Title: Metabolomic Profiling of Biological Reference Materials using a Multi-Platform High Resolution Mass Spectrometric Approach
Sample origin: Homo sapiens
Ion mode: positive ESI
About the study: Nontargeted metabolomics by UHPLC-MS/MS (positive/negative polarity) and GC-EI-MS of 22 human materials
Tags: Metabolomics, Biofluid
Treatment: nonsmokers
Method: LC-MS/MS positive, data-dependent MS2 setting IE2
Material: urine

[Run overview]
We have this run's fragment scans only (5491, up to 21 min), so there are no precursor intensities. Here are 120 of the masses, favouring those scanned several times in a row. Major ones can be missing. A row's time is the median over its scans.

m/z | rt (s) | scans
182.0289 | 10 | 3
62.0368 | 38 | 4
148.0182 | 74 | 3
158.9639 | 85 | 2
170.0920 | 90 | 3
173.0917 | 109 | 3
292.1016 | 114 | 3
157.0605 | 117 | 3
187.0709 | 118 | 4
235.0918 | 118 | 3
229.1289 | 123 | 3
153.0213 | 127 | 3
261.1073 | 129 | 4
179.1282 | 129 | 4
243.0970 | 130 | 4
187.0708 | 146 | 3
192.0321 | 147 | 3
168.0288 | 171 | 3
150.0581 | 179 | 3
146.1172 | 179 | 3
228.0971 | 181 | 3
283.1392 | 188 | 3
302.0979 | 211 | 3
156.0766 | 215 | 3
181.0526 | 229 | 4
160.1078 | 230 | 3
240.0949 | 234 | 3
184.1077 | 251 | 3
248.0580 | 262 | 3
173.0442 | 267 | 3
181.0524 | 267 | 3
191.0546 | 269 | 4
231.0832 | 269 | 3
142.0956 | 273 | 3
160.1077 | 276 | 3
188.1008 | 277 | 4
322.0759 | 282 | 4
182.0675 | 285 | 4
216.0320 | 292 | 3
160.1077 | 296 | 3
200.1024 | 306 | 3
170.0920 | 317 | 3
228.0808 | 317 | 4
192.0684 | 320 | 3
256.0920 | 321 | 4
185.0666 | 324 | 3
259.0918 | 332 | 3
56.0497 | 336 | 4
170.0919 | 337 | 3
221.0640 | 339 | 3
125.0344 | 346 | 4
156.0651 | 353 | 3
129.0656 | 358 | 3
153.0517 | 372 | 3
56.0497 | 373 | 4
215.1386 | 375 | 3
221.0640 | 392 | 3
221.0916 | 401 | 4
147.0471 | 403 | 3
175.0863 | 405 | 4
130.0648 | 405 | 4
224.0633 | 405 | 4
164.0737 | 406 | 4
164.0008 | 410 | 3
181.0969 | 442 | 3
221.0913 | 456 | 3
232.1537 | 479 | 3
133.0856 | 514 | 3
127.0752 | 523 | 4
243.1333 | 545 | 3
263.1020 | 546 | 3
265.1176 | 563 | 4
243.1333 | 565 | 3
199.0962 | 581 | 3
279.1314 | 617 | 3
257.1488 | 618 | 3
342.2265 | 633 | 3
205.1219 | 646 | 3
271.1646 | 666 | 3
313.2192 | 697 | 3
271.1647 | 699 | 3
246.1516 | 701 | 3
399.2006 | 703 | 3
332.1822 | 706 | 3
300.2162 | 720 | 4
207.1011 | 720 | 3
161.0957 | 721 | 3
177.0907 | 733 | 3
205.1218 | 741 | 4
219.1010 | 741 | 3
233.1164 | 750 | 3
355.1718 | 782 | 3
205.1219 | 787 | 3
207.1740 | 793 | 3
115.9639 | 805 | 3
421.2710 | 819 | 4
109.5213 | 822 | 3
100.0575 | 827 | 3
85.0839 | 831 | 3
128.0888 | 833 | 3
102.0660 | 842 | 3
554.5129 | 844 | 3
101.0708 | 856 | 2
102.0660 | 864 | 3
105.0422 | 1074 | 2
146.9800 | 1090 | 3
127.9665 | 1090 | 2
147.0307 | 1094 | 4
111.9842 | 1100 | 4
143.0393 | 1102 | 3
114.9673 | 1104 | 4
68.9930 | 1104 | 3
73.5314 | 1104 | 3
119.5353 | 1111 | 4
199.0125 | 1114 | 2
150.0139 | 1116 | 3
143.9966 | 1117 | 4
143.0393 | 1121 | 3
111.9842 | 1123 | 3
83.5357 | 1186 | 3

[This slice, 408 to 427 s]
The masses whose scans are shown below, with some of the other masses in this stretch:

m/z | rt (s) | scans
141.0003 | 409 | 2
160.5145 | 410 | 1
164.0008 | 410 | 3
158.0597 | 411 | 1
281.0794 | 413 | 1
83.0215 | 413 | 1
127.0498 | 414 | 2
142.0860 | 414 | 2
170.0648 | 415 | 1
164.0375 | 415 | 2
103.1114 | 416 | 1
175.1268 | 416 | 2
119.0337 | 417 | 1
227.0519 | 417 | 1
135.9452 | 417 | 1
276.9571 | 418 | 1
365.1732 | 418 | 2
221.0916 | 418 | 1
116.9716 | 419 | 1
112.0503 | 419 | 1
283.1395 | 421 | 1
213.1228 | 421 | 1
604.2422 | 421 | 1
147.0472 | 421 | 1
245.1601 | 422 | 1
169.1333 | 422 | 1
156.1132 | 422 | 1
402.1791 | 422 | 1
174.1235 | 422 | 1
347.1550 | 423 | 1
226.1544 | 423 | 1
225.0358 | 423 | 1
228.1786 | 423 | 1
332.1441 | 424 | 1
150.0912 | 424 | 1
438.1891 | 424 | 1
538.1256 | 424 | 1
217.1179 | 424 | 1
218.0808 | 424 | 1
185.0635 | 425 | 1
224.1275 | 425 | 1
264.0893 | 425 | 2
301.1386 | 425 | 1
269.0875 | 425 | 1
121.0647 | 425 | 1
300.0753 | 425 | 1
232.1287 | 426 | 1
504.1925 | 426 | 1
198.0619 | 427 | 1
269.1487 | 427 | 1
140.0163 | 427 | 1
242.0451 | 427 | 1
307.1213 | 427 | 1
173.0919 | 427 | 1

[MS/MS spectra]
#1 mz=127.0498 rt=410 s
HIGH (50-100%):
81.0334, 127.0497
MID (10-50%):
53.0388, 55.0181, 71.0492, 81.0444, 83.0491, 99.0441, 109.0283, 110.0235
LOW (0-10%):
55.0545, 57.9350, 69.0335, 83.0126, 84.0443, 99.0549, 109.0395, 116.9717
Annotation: C5H7N2O2+; most likely C5H6N2O2 as [M+H]+. No structure assigned.
Peak formulas, by exact mass: 53.0388 = C4H5+ (CH2N2O2 lost) | 55.0181 = C3H3O+ (C2H4N2O lost) | 55.0545 = C4H7+ (CN2O2 lost) | 69.0335 = C4H5O+ (CH2N2O lost) | 71.0492 = C4H7O+ (CN2O lost) | 81.0444 = C4H5N2+ (CH2O2 lost) | 83.0126 = C4H3O2+ (CH4N2 lost) | 84.0443 = C4H6NO+ (HNCO lost) | 99.0549 = C4H7N2O+ (CO lost) | 109.0395 = C5H5N2O+ (H2O lost) | 110.0235 = C5H4NO2+ (NH3 lost) | 127.0497 = C5H7N2O2+ precursor

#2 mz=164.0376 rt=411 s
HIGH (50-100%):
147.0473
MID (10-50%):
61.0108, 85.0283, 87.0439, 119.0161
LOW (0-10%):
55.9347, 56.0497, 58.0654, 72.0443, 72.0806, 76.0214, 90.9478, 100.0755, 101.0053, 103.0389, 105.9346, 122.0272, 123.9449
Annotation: Best ion formula, uncertain: C5H10NO3S+.

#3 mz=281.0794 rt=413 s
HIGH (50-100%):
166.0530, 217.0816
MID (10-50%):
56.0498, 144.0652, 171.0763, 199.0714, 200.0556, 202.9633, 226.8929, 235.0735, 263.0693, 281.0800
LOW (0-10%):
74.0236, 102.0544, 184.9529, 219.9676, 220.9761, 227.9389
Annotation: Best ion formula, uncertain: C9H17N2O6S+.
Possible structures for C9H16N2O6S [M+H]+ (probability): CS(=O)CCC(NC(=O)C(N)CC(=O)O)C(=O)O (in silico) 0.13 | CS(=O)CCC(N)C(=O)NC(CC(=O)O)C(=O)O (in silico) 0.07 | not listed 0.80
Peak formulas, by exact mass: 56.0498 = C3H6N+ | 74.0236 = C2H4NO2+ | 102.0544 = C4H8NO2+ | 144.0652 = C6H10NO3+ | 166.0530 = C5H12NO3S+ | 171.0763 = C7H11N2O3+ | 199.0714 = C8H11N2O4+ | 200.0556 = C8H10NO5+ | 217.0816 = C8H13N2O5+ (CH4OS lost) | 235.0735 = C8H15N2O4S+ (CH2O2 lost) | 263.0693 = C9H15N2O5S+ (H2O lost) | 281.0800 = C9H17N2O6S+ precursor

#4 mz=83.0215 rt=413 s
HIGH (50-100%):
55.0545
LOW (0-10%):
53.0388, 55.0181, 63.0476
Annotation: Best ion formula, uncertain: CH4N2NaO+.

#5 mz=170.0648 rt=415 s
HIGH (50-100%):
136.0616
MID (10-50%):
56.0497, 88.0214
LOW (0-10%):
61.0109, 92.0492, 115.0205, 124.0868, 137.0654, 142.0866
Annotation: Fragments with one fitting formula: 56.0497 C3H6N+.

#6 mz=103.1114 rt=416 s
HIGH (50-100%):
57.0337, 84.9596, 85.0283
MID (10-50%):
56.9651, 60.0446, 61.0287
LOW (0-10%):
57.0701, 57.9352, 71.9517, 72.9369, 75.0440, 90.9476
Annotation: C6H15O+; most likely C6H14O as [M+H]+. No structure assigned. Much of the strong signal is not assigned to this ion.

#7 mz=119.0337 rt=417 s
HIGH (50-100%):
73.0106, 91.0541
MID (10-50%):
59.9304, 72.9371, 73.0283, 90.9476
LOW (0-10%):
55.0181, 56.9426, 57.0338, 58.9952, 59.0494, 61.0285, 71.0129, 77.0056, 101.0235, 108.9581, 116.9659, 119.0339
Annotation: C4H7O4+; most likely C4H6O4 as [M+H]+. No structure assigned. Much of the strong signal is not assigned to this ion.

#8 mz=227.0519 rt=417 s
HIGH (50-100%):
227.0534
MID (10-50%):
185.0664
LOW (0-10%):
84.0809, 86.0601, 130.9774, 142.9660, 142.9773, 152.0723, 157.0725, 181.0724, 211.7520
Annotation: Not annotated.

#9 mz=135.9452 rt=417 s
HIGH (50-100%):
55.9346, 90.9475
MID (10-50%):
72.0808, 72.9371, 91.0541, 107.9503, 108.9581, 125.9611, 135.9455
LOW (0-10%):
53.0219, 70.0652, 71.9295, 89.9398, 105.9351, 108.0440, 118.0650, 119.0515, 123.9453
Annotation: Reads as inorganic or metal-containing ion.

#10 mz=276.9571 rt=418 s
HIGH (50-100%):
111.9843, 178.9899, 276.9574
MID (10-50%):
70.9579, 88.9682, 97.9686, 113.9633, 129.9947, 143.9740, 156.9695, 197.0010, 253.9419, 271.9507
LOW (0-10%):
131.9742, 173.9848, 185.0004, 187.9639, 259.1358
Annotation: Reads as inorganic or metal-containing ion.

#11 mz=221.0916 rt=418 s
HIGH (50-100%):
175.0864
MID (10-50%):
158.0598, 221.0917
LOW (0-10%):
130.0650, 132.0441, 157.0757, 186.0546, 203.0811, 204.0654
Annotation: C11H13N2O3+; most likely C11H12N2O3 as [M+H]+. No structure assigned. Likely class: Indoles and derivatives.
Possible structures for C11H12N2O3 [M+H]+ (probability): Oxindolylalanine, NC(CC1C(=O)Nc2ccccc21)C(=O)O 0.59 | O=C(O)C1CC2c3ccccc3NOC2N1 0.04 | 2-(3-amino-2-oxo-3,4-dihydro-1H-quinolin-4-yl)acetic acid, NC1C(=O)Nc2ccccc2C1CC(=O)O 0.04 | O=C(O)C1CC2(O)c3ccccc3NC2N1 0.03 | not listed 0.30
Peak formulas, by exact mass: 130.0650 = C9H8N+ (C2H5NO3 lost) | 157.0757 = C10H9N2+ (CH2O2 + H2O lost) | 158.0598 = C10H8NO+ (CH5NO2 lost) | 175.0864 = C10H11N2O+ (CH2O2 lost) | 203.0811 = C11H11N2O2+ (H2O lost) | 204.0654 = C11H10NO3+ (NH3 lost) | 221.0917 = C11H13N2O3+ precursor

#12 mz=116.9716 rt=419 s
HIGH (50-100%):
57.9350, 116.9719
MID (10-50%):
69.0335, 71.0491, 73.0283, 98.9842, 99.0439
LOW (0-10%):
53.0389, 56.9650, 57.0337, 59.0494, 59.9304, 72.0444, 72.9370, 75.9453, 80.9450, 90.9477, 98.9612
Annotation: Reads as inorganic or metal-containing ion. This scan alone may not settle the call.

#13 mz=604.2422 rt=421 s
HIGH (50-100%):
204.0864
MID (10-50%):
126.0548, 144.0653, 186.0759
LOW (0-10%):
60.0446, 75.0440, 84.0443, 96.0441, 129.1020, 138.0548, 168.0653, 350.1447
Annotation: Ion formula C23H42NO17+; adduct and structure open. Likely class: Organooxygen compounds.
Peak formulas, by exact mass: 60.0446 = C2H6NO+ | 84.0443 = C4H6NO+ | 126.0548 = C6H8NO2+ | 138.0548 = C7H8NO2+ | 144.0653 = C6H10NO3+ | 168.0653 = C8H10NO3+ | 186.0759 = C8H12NO4+ | 204.0864 = C8H14NO5+

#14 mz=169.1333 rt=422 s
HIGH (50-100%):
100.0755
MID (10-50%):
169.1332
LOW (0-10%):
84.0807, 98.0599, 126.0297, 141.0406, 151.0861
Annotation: Ion formula C9H17N2O+; adduct and structure open.
Peak formulas, by exact mass: 100.0755 = C5H10NO+ (C4H7N lost) | 169.1332 = C9H17N2O+ precursor

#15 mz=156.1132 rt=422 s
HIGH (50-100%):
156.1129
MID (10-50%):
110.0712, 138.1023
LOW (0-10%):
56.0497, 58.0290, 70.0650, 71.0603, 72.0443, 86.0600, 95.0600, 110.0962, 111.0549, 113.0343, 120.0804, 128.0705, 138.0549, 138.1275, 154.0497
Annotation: Best ion formula, uncertain: C7H14N3O+.
Peak formulas, by exact mass: 56.0497 = C3H6N+ | 58.0290 = C2H4NO+ (C5H10N2 lost) | 70.0650 = C4H8N+ (C3H6N2O lost) | 71.0603 = C3H7N2+ (C4H7NO lost) | 72.0443 = C3H6NO+ (C4H8N2 lost) | 86.0600 = C4H8NO+ (C3H6N2 lost) | 95.0600 = C5H7N2+ (C2H7NO lost) | 110.0712 = C5H8N3+ (C2H6O lost) | 111.0549 = C5H7N2O+ (C2H7N lost) | 138.1023 = C7H12N3+ (H2O lost) | 156.1129 = C7H14N3O+ precursor

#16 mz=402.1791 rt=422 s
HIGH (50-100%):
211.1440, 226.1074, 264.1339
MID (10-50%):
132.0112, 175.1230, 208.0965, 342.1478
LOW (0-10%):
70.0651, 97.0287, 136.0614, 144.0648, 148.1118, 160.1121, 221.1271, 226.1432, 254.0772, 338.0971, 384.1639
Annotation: Fragments with one fitting formula: 160.1121 C11H14N+, 148.1118 C10H14N+, 144.0648 C6H10NO3+, 136.0614 C5H6N5+, 97.0287 C5H5O2+, 70.0651 C4H8N+.

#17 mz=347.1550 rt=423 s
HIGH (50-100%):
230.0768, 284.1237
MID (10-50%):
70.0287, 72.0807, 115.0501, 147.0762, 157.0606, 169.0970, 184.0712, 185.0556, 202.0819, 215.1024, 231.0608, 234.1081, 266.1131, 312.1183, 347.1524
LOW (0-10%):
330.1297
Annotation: C13H23N4O7+; most likely C13H22N4O7 as [M+H]+. No structure assigned.
Peak formulas, by exact mass: 70.0287 = C3H4NO+ | 72.0807 = C4H10N+ | 115.0501 = C4H7N2O2+ | 147.0762 = C5H11N2O3+ | 157.0606 = C6H9N2O3+ | 169.0970 = C8H13N2O2+ | 184.0712 = C7H10N3O3+ | 185.0556 = C7H9N2O4+ | 202.0819 = C7H12N3O4+ | 215.1024 = C9H15N2O4+ | 230.0768 = C8H12N3O5+ | 231.0608 = C8H11N2O6+ | 234.1081 = C8H16N3O5+ | 266.1131 = C12H16N3O4+ | 284.1237 = C12H18N3O5+ (CH5NO2 lost) | 312.1183 = C13H18N3O6+ (H2O + NH3 lost) | 330.1297 = C13H20N3O7+ (NH3 lost) | 347.1524 = C13H23N4O7+ precursor

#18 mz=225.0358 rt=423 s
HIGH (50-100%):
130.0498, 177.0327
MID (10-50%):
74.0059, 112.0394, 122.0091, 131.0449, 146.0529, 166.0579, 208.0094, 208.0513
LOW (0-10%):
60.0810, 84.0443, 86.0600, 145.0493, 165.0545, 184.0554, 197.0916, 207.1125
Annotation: Neutral losses: NH3 to 208.0094, CH4S to 177.0327. Candidate ion formulas, none certain: C6H13N2O3S2+ 0.79. If right, neutral C6H12N2O3S2, [M+H]+. Under C6H13N2O3S2+: assigned ions: 208.0094 C6H10NO3S2+, 177.0327 C5H9N2O3S+, 131.0449 C4H7N2O3+, 130.0498 C5H8NO3+, 122.0091 C3H8NS2+, 112.0394 C5H6NO2+, 86.0600 C4H8NO+, 84.0443 C4H6NO+, 74.0059 C2H4NS+, 60.0810 C3H10N+.

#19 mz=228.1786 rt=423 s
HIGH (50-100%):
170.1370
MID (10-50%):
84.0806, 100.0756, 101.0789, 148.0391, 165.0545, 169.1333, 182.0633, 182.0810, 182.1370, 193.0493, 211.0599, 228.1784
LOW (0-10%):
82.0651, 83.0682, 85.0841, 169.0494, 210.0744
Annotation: Best ion formula, uncertain: C12H23N2O2+. What was isolated is the M+1 isotope of that ion.

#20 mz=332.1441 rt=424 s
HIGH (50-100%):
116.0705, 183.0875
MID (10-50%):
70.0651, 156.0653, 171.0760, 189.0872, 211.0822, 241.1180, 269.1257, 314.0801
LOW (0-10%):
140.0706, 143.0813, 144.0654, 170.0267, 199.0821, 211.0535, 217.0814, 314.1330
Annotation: C13H22N3O7+; most likely C13H21N3O7 as [M+H]+. No structure assigned.
Peak formulas, by exact mass: 70.0651 = C4H8N+ | 116.0705 = C5H10NO2+ | 140.0706 = C7H10NO2+ | 143.0813 = C6H11N2O2+ | 156.0653 = C7H10NO3+ | 171.0760 = C7H11N2O3+ | 189.0872 = C7H13N2O4+ | 217.0814 = C8H13N2O5+ | 241.1180 = C11H17N2O4+ (C2H5NO3 lost)

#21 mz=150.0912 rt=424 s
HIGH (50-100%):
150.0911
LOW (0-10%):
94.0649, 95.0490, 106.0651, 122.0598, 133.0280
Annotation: C9H12NO+; most likely C9H11NO as [M+H]+. No structure assigned.
Peak formulas, by exact mass: 94.0649 = C6H8N+ (C3H4O lost) | 95.0490 = C6H7O+ (C3H5N lost) | 106.0651 = C7H8N+ (C2H4O lost) | 122.0598 = C7H8NO+ (C2H4 lost) | 150.0911 = C9H12NO+ precursor

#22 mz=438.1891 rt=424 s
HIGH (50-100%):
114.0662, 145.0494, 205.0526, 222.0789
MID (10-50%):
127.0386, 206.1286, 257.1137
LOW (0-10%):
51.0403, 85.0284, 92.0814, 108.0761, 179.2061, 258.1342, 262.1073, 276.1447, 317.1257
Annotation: Fragments with one fitting formula: 145.0494 C6H9O4+, 127.0386 C6H7O3+, 114.0662 C4H8N3O+. Candidate ion formulas, none certain: C20H29ClN5O4+ 0.10.

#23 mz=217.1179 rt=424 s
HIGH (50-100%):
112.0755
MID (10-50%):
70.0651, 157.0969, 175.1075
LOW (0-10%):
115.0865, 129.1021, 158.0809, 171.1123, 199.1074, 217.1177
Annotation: C9H16N2O4, seen as [M+H]+. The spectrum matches 2,5-Bis(acetylamino)pentanoic acid, CC(=O)NCCCC(NC(C)=O)C(=O)O (MSI level 2).
Peak formulas, by exact mass: 70.0651 = C4H8N+ | 112.0755 = C6H10NO+ | 115.0865 = C5H11N2O+ | 129.1021 = C6H13N2O+ (C3H4O3 lost) | 157.0969 = C7H13N2O2+ (C2H4O2 lost) | 158.0809 = C7H12NO3+ (C2H5NO lost) | 171.1123 = C8H15N2O2+ (CH2O2 lost) | 175.1075 = C7H15N2O3+ (C2H2O lost) | 199.1074 = C9H15N2O3+ (H2O lost) | 217.1177 = C9H17N2O4+ precursor

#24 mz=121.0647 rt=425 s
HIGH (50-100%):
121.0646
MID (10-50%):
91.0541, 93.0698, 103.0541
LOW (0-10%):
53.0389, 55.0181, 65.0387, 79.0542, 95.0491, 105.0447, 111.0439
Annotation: Ion formula C8H9O+; adduct and structure open. Likely class: Benzene and substituted derivatives.
Peak formulas, by exact mass: 53.0389 = C4H5+ (C4H4O lost) | 65.0387 = C5H5+ (C3H4O lost) | 91.0541 = C7H7+ (CH2O lost) | 93.0698 = C7H9+ (CO lost) | 95.0491 = C6H7O+ (C2H2 lost) | 103.0541 = C8H7+ (H2O lost) | 121.0646 = C8H9O+ precursor

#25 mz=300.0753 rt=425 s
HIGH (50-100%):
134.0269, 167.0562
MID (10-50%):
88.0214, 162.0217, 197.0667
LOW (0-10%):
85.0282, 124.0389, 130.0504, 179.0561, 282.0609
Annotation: Best ion formula, uncertain: C10H14N5O4S+.
Peak formulas, by exact mass: 88.0214 = C3H6NS+ | 124.0389 = C6H6NO2+ | 134.0269 = C4H8NO2S+ | 162.0217 = C5H8NO3S+ | 167.0562 = C6H7N4O2+ | 197.0667 = C7H9N4O3+

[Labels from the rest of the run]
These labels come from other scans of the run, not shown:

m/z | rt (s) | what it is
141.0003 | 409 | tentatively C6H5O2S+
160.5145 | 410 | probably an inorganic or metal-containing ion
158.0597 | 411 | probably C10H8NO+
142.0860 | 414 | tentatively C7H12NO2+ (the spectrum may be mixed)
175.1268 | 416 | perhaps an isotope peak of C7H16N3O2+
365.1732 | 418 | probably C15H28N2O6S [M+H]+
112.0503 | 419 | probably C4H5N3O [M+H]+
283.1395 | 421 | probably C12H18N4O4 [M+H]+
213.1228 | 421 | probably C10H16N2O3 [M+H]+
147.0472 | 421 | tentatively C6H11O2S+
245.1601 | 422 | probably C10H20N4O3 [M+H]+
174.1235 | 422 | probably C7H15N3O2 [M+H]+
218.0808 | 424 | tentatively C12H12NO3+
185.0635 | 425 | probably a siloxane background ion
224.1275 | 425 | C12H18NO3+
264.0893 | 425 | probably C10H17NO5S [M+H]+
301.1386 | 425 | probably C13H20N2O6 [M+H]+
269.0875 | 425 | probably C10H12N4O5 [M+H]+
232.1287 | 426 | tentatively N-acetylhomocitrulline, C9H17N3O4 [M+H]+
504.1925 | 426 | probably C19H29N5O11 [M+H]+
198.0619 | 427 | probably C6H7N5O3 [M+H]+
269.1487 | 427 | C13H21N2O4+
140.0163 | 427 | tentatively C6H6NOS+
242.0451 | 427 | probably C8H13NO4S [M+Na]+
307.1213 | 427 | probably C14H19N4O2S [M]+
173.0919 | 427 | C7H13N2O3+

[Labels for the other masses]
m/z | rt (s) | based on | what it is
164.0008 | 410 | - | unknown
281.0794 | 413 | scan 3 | tentatively C9H17N2O6S+
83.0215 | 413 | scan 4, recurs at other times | tentatively CH4N2NaO+ (perhaps background, or a peak's tail)
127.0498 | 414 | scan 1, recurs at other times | probably C5H6N2O2 [M+H]+ (perhaps background, or a peak's tail)
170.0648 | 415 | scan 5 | unknown
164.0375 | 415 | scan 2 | tentatively C5H10NO3S+
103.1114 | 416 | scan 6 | probably C6H14O [M+H]+ (the spectrum may be mixed)
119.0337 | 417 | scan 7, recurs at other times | probably C4H6O4 [M+H]+ (the spectrum may be mixed) (perhaps background, or a peak's tail)
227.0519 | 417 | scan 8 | unknown
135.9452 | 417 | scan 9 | probably an inorganic or metal-containing ion
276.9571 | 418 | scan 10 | probably an inorganic or metal-containing ion
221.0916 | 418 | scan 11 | probably C11H12N2O3 [M+H]+
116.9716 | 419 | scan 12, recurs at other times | probably an inorganic or metal-containing ion (perhaps background, or a peak's tail)
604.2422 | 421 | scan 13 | C23H42NO17+
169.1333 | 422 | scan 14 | C9H17N2O+
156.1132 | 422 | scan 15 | tentatively C7H14N3O+
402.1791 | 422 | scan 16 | unknown
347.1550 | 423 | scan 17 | probably C13H22N4O7 [M+H]+
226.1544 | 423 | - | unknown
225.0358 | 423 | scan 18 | unknown
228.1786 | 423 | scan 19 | perhaps an isotope peak of C12H23N2O2+
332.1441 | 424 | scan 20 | probably C13H21N3O7 [M+H]+
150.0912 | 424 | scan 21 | probably C9H11NO [M+H]+
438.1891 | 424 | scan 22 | unknown
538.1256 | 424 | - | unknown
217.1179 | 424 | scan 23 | putatively 2,5-Bis(acetylamino)pentanoic acid, C9H16N2O4 [M+H]+
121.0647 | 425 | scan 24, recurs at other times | C8H9O+ (perhaps background, or a peak's tail)
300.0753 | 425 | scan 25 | tentatively C10H14N5O4S+